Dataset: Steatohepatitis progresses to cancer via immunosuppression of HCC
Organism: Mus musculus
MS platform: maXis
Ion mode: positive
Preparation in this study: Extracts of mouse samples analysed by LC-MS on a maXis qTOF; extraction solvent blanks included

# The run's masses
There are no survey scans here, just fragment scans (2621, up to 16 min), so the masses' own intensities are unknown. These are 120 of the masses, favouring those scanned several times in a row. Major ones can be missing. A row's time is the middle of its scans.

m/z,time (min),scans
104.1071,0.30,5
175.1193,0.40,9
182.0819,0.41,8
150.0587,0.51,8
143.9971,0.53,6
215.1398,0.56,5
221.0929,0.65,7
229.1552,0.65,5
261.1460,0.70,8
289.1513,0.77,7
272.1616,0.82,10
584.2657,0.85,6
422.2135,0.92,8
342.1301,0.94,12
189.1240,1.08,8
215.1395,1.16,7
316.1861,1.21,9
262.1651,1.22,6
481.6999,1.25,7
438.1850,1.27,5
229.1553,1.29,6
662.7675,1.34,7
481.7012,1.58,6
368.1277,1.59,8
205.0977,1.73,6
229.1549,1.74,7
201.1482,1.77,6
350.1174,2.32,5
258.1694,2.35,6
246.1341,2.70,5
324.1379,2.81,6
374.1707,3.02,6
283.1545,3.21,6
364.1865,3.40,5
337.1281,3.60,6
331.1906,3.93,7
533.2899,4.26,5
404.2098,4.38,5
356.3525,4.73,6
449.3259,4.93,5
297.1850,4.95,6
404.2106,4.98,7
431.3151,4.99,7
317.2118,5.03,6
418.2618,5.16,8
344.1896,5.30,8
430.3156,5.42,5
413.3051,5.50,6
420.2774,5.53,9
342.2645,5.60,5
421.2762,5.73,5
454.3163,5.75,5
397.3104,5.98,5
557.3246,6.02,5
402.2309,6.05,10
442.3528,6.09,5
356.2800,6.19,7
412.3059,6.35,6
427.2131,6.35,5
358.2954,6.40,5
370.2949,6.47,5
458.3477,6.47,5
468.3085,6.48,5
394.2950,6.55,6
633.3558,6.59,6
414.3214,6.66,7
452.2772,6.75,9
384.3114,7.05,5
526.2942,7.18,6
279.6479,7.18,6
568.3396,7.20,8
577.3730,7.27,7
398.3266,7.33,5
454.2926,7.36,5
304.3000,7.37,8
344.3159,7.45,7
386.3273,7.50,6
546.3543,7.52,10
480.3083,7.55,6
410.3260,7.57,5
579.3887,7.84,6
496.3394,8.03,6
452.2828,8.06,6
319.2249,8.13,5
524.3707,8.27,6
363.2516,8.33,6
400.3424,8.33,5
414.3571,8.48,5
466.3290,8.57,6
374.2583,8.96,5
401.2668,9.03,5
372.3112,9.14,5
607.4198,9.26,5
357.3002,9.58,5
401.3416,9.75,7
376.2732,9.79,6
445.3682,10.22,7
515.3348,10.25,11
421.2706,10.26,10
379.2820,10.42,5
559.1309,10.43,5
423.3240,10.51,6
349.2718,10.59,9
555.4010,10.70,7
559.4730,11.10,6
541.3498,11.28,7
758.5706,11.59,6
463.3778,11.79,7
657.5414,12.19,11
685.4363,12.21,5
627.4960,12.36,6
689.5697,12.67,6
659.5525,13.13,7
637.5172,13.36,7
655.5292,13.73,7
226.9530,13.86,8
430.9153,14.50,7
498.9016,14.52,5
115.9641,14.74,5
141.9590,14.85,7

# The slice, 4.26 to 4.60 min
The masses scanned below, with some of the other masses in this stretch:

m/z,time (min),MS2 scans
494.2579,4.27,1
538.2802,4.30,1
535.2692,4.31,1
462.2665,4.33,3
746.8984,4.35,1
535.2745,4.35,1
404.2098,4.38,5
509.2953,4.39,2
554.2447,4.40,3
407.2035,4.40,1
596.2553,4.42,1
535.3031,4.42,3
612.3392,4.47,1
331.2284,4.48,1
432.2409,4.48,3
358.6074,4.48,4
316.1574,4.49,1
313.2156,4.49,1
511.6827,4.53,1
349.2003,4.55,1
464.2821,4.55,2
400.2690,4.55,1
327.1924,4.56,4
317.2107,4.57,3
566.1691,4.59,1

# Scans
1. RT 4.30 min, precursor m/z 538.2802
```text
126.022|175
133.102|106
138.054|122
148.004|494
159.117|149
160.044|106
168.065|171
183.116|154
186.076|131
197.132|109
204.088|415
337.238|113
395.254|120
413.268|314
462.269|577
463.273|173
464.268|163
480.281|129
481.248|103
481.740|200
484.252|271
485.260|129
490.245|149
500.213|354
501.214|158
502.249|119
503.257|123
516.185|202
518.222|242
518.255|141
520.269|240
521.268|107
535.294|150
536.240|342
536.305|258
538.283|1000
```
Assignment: Composition C26H45NNaO7S+; not identified further. Likely class: Steroids and steroid derivatives.
Peaks: m/z 126.022 C2H8NO3S+; m/z 133.102 C10H13+; m/z 159.117 C12H15+; m/z 160.044 C6H10NO2S+; m/z 186.076 C8H12NO4+; m/z 204.088 C8H14NO5+; m/z 480.281 C26H42NO5S+; m/z 485.260 C25H41O7S+ (loss of CH4NNa); m/z 520.269 C26H43NNaO6S+ (loss of H2O); m/z 538.283 precursor

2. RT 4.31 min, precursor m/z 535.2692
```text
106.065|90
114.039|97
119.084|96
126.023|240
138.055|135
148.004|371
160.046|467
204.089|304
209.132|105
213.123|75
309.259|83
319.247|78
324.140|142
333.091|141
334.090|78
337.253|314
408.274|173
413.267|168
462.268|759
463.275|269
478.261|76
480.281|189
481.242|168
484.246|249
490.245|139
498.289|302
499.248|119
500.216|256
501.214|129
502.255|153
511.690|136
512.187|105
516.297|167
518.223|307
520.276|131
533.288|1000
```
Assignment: Mass differences fit 2 H2O to 499.248, CH3NO to 490.245. No confident formula. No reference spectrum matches.

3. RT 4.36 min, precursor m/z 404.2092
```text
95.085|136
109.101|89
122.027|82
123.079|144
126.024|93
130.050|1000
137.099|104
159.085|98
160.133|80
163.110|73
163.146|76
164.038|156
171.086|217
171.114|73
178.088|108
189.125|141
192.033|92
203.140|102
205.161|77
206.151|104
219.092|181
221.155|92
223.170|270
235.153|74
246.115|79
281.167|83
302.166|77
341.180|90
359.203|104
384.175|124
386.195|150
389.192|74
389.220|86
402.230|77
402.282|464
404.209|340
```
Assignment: Tentative composition C19H34NO6S+. A better scan would help confirm this.
Peaks: m/z 95.085 C7H11+; m/z 109.101 C8H13+; m/z 122.027 C3H8NO2S+; m/z 123.079 C8H11O+; m/z 130.050 C5H8NO3+; m/z 159.085 C8H15OS+; m/z 160.133 C8H18NO2+; m/z 164.038 C5H10NO3S+; m/z 178.088 C7H16NO2S+; m/z 192.033 C6H10NO4S+; m/z 205.161 C11H25OS+; m/z 223.170 C14H23O2+; m/z 246.115 C11H20NO3S+; m/z 341.180 C18H29O4S+ (loss of CH5NO2); m/z 404.209 precursor

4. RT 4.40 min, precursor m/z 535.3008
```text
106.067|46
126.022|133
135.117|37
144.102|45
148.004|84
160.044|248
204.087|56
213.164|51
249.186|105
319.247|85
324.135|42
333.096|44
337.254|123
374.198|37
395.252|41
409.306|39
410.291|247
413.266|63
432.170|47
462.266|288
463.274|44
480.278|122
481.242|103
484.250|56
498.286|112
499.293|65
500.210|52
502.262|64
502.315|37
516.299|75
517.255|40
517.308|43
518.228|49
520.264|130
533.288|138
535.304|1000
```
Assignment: Tentative composition C25H47N2O8S+. A better scan would help confirm this.
Ranked candidates for C25H46N2O8S [M+H]+: C[N+](C)(C)CC(CC(=O)[O-])OC(=O)CCCCCCCC=CCCCCCC(=O)NCCS(=O)(=O)O (in silico), p=0.11; something else, p=0.89
Peaks: m/z 126.022 C2H8NO3S+; m/z 135.117 C10H15+; m/z 144.102 C7H14NO2+; m/z 160.044 C6H10NO2S+; m/z 204.087 C8H14NO5+; m/z 213.164 C16H21+; m/z 333.096 C14H21O7S+; m/z 374.198 C18H32NO5S+; m/z 395.252 C21H35N2O5+; m/z 463.274 C23H43O7S+ (loss of C2H4N2O); m/z 535.304 precursor

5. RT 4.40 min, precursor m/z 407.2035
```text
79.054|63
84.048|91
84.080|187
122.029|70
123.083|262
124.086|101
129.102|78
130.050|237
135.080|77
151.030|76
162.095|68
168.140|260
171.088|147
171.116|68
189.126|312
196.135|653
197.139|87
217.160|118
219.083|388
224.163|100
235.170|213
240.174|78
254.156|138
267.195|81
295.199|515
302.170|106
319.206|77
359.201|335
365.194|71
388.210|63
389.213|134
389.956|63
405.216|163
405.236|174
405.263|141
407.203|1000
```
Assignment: Likely formula C18H34N2O4S2 ([M+H]+, ion C18H35N2O4S2+). Likely class: Carboxylic acids and derivatives. A better scan would help confirm this.
Ranked candidates for C18H34N2O4S2 [M+H]+: CSCCC(CCCCC(=O)NCCCCC(NC(C)=O)C(=O)O)SC (in silico), p=0.10; something else, p=0.90
Peaks: m/z 79.054 C6H7+; m/z 84.080 C5H10N+; m/z 129.102 C6H13N2O+; m/z 130.050 C5H8NO3+; m/z 135.080 C9H11O+; m/z 162.095 C7H16NOS+; m/z 171.116 C13H15+; m/z 189.126 C13H17O+; m/z 196.135 C11H18NO2+; m/z 219.083 C13H15OS+; m/z 224.163 C13H22NO2+; m/z 240.174 C17H22N+; m/z 254.156 C14H24NOS+; m/z 267.195 C16H27O3+; m/z 295.199 C16H27N2O3+; m/z 319.206 C15H31N2O3S+ (loss of C3H4OS); m/z 359.201 C17H31N2O4S+ (loss of CH4S); m/z 365.194 C16H33N2O3S2+ (loss of C2H2O); m/z 407.203 precursor

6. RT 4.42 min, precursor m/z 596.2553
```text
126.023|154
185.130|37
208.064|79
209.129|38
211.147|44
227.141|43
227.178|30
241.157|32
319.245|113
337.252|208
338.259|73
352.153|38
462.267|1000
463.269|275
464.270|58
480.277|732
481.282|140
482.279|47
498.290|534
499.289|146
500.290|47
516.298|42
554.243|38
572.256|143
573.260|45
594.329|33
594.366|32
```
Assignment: [M+H]+ of C26H45NO10S2; a weak lead is 3-Sulfocholyltaurine, CC(CCC(=O)NCCS(=O)(=O)O)C1CCC2C3C(O)CC4CC(OS(=O)(=O)O)CCC4(C)C3CC(O)C12C or something close to it. Likely class: Steroids and steroid derivatives.
Ranked candidates for C26H45NO10S2 [M+H]+: 3-Sulfocholyltaurine, CC(CCC(=O)NCCS(=O)(=O)O)C1CCC2C3C(O)CC4CC(OS(=O)(=O)O)CCC4(C)C3CC(O)C12C, p=0.32; CC(CCC(=O)NCCS(=O)(=O)O)C1CCC2C3C(OS(=O)(=O)O)CC4CC(O)CCC4(C)C3CC(O)C12C, p=0.07; CC(CCC(=O)NCCS(=O)(=O)O)C1CCC2C3C(OS(=O)(=O)O)C(O)C4CC(O)CCC4(C)C3CCC12C, p=0.03; something else, p=0.58
Peaks: m/z 126.023 C2H8NO3S+; m/z 208.064 C7H14NO4S+; m/z 211.147 C16H19+; m/z 227.141 C16H19O+; m/z 498.290 C26H44NO6S+ (loss of H2O4S); m/z 499.289 C26H43O9+ (loss of H3NOS2); m/z 516.298 C26H46NO7S+ (loss of SO3)

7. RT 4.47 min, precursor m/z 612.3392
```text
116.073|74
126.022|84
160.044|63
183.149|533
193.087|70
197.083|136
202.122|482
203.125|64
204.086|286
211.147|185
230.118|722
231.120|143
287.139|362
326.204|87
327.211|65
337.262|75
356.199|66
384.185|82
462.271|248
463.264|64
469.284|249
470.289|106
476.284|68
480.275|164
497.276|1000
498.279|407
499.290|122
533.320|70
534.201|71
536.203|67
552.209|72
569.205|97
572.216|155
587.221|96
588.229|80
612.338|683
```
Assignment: Likely formula C32H45N5O7 ([M+H]+, ion C32H46N5O7+).
Peaks: m/z 183.149 C10H19N2O+; m/z 193.087 C11H13O3+; m/z 202.122 C13H16NO+; m/z 211.147 C16H19+; m/z 230.118 C14H16NO2+; m/z 287.139 C16H19N2O3+; m/z 384.185 C16H26N5O6+; m/z 463.264 C26H39O7+; m/z 497.276 C27H37N4O5+; m/z 499.290 C27H39N4O5+; m/z 612.338 precursor

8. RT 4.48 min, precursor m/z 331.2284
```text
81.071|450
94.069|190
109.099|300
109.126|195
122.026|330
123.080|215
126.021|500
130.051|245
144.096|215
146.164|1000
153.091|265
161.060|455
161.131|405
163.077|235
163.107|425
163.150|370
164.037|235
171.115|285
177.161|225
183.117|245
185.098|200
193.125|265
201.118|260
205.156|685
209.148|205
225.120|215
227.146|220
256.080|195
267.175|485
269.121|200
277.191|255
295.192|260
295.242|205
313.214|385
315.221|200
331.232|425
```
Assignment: Tentative composition C21H31O3+. A better scan would help confirm this. Some main peaks are unassigned, so the spectrum may be mixed.

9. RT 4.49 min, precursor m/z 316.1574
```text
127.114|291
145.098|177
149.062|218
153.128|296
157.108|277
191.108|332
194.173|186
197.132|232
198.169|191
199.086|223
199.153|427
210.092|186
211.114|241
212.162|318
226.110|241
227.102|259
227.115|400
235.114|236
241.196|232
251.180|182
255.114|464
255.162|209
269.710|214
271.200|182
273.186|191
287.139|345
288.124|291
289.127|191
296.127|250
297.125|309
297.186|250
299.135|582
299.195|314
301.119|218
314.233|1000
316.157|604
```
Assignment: Mass differences fit C2H4 to 288.124. No confident formula. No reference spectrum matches.

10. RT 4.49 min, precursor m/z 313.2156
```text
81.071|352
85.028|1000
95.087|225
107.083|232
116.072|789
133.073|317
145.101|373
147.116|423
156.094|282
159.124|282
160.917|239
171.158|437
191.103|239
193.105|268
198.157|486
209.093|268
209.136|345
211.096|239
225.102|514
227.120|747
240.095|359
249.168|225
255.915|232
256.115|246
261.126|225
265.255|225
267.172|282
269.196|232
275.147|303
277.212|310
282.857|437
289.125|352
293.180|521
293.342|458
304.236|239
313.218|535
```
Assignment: Tentative composition C21H29O2+. Some main peaks are unassigned, so the spectrum may be mixed.

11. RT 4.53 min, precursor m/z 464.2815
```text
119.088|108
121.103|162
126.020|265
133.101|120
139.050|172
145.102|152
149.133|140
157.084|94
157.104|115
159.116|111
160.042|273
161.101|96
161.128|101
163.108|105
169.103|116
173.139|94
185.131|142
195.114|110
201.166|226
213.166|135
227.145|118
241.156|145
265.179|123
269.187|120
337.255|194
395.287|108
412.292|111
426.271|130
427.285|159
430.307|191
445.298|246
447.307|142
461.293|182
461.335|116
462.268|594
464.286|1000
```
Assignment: Composition C26H42NO4S+; not identified further. A better scan would help confirm this.
Peaks: m/z 119.088 C6H15S+; m/z 121.103 C9H13+; m/z 133.101 C10H13+; m/z 145.102 C11H13+; m/z 149.133 C11H17+; m/z 157.084 C8H13O3+; m/z 157.104 C9H17S+; m/z 159.116 C12H15+; m/z 160.042 C6H10NO2S+; m/z 161.101 C8H17OS+; m/z 185.131 C14H17+; m/z 201.166 C12H25S+; m/z 213.166 C13H25S+; m/z 265.179 C16H25O3+; m/z 269.187 C19H25O+; m/z 426.271 C23H40NO4S+ (loss of C3H2); m/z 464.286 precursor

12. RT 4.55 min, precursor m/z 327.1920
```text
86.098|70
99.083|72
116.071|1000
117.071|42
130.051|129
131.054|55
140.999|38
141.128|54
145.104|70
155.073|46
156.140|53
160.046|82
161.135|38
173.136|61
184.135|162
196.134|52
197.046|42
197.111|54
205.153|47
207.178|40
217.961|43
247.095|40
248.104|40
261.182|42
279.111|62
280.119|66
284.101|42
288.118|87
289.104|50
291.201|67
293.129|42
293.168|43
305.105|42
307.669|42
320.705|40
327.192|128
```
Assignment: Likely formula C16H26N2O5 ([M+H]+, ion C16H27N2O5+).
Peaks: m/z 86.098 C5H12N+; m/z 116.071 C5H10NO2+; m/z 130.051 C5H8NO3+; m/z 141.128 C9H17O+; m/z 184.135 C10H18NO2+; m/z 196.134 C11H18NO2+; m/z 197.046 C9H9O5+; m/z 197.111 C6H17N2O5+; m/z 205.153 C9H21N2O3+; m/z 261.182 C12H25N2O4+ (loss of C4H2O); m/z 327.192 precursor

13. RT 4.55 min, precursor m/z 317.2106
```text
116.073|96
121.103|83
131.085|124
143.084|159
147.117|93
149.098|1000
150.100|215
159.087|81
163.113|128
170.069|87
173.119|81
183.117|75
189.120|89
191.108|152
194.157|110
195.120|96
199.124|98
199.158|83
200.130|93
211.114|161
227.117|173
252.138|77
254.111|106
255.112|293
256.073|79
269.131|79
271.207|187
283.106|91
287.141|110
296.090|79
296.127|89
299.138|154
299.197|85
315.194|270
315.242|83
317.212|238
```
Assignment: Tentative composition C20H29O3+. Some main peaks are unassigned, so the spectrum may be mixed.

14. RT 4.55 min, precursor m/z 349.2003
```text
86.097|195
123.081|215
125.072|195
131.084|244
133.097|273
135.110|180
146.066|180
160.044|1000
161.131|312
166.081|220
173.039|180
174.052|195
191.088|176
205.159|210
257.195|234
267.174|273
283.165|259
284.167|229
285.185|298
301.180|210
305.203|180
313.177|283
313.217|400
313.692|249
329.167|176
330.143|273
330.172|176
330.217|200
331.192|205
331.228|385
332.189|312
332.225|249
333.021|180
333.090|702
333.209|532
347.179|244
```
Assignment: Mass differences fit H2O to 331.192, 2 H2O to 313.177, CH2O2 + H2O to 285.185. By mass alone: 125.072 C6H9N2O+, 86.097 C5H12N+. No confident formula. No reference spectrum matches.

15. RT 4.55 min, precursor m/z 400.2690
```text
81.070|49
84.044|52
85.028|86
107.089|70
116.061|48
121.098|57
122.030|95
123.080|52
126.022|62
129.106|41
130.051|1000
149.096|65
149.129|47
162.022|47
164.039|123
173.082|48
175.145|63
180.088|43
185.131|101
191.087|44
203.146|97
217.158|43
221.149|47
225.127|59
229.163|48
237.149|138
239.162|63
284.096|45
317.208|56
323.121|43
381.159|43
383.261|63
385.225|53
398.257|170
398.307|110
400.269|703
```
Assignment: Tentative composition C21H38NO6+.
Peaks: m/z 81.070 C6H9+; m/z 84.044 C4H6NO+; m/z 85.028 C4H5O2+; m/z 123.080 C8H11O+; m/z 130.051 C5H8NO3+; m/z 149.096 C10H13O+; m/z 173.082 C8H13O4+; m/z 180.088 C6H14NO5+; m/z 185.131 C14H17+; m/z 191.087 C15H11+; m/z 217.158 C15H21O+; m/z 237.149 C14H21O3+; m/z 239.162 C14H23O3+; m/z 317.208 C20H29O3+; m/z 400.269 precursor

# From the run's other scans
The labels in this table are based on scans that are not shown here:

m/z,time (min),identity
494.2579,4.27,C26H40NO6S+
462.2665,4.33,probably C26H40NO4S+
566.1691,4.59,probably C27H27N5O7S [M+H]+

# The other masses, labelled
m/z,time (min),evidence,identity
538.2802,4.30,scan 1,C26H45NNaO7S+
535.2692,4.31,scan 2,unknown
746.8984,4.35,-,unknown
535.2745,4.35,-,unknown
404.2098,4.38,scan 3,tentatively C19H34NO6S+
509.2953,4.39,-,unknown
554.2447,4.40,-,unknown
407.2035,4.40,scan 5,probably C18H34N2O4S2 [M+H]+
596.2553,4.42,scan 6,"tentatively 3-Sulfocholyltaurine or an isomer, C26H45NO10S2 [M+H]+"
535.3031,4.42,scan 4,tentatively C25H47N2O8S+
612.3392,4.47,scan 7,probably C32H45N5O7 [M+H]+
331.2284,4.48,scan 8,tentatively C21H31O3+ (the spectrum may be mixed)
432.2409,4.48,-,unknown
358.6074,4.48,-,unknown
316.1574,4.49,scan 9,unknown
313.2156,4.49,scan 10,tentatively C21H29O2+ (the spectrum may be mixed)
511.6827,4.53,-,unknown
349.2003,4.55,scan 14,unknown
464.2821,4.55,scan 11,probably C26H42NO4S+
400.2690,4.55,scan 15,tentatively C21H38NO6+
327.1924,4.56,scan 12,probably C16H26N2O5 [M+H]+
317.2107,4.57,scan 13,tentatively C20H29O3+ (the spectrum may be mixed)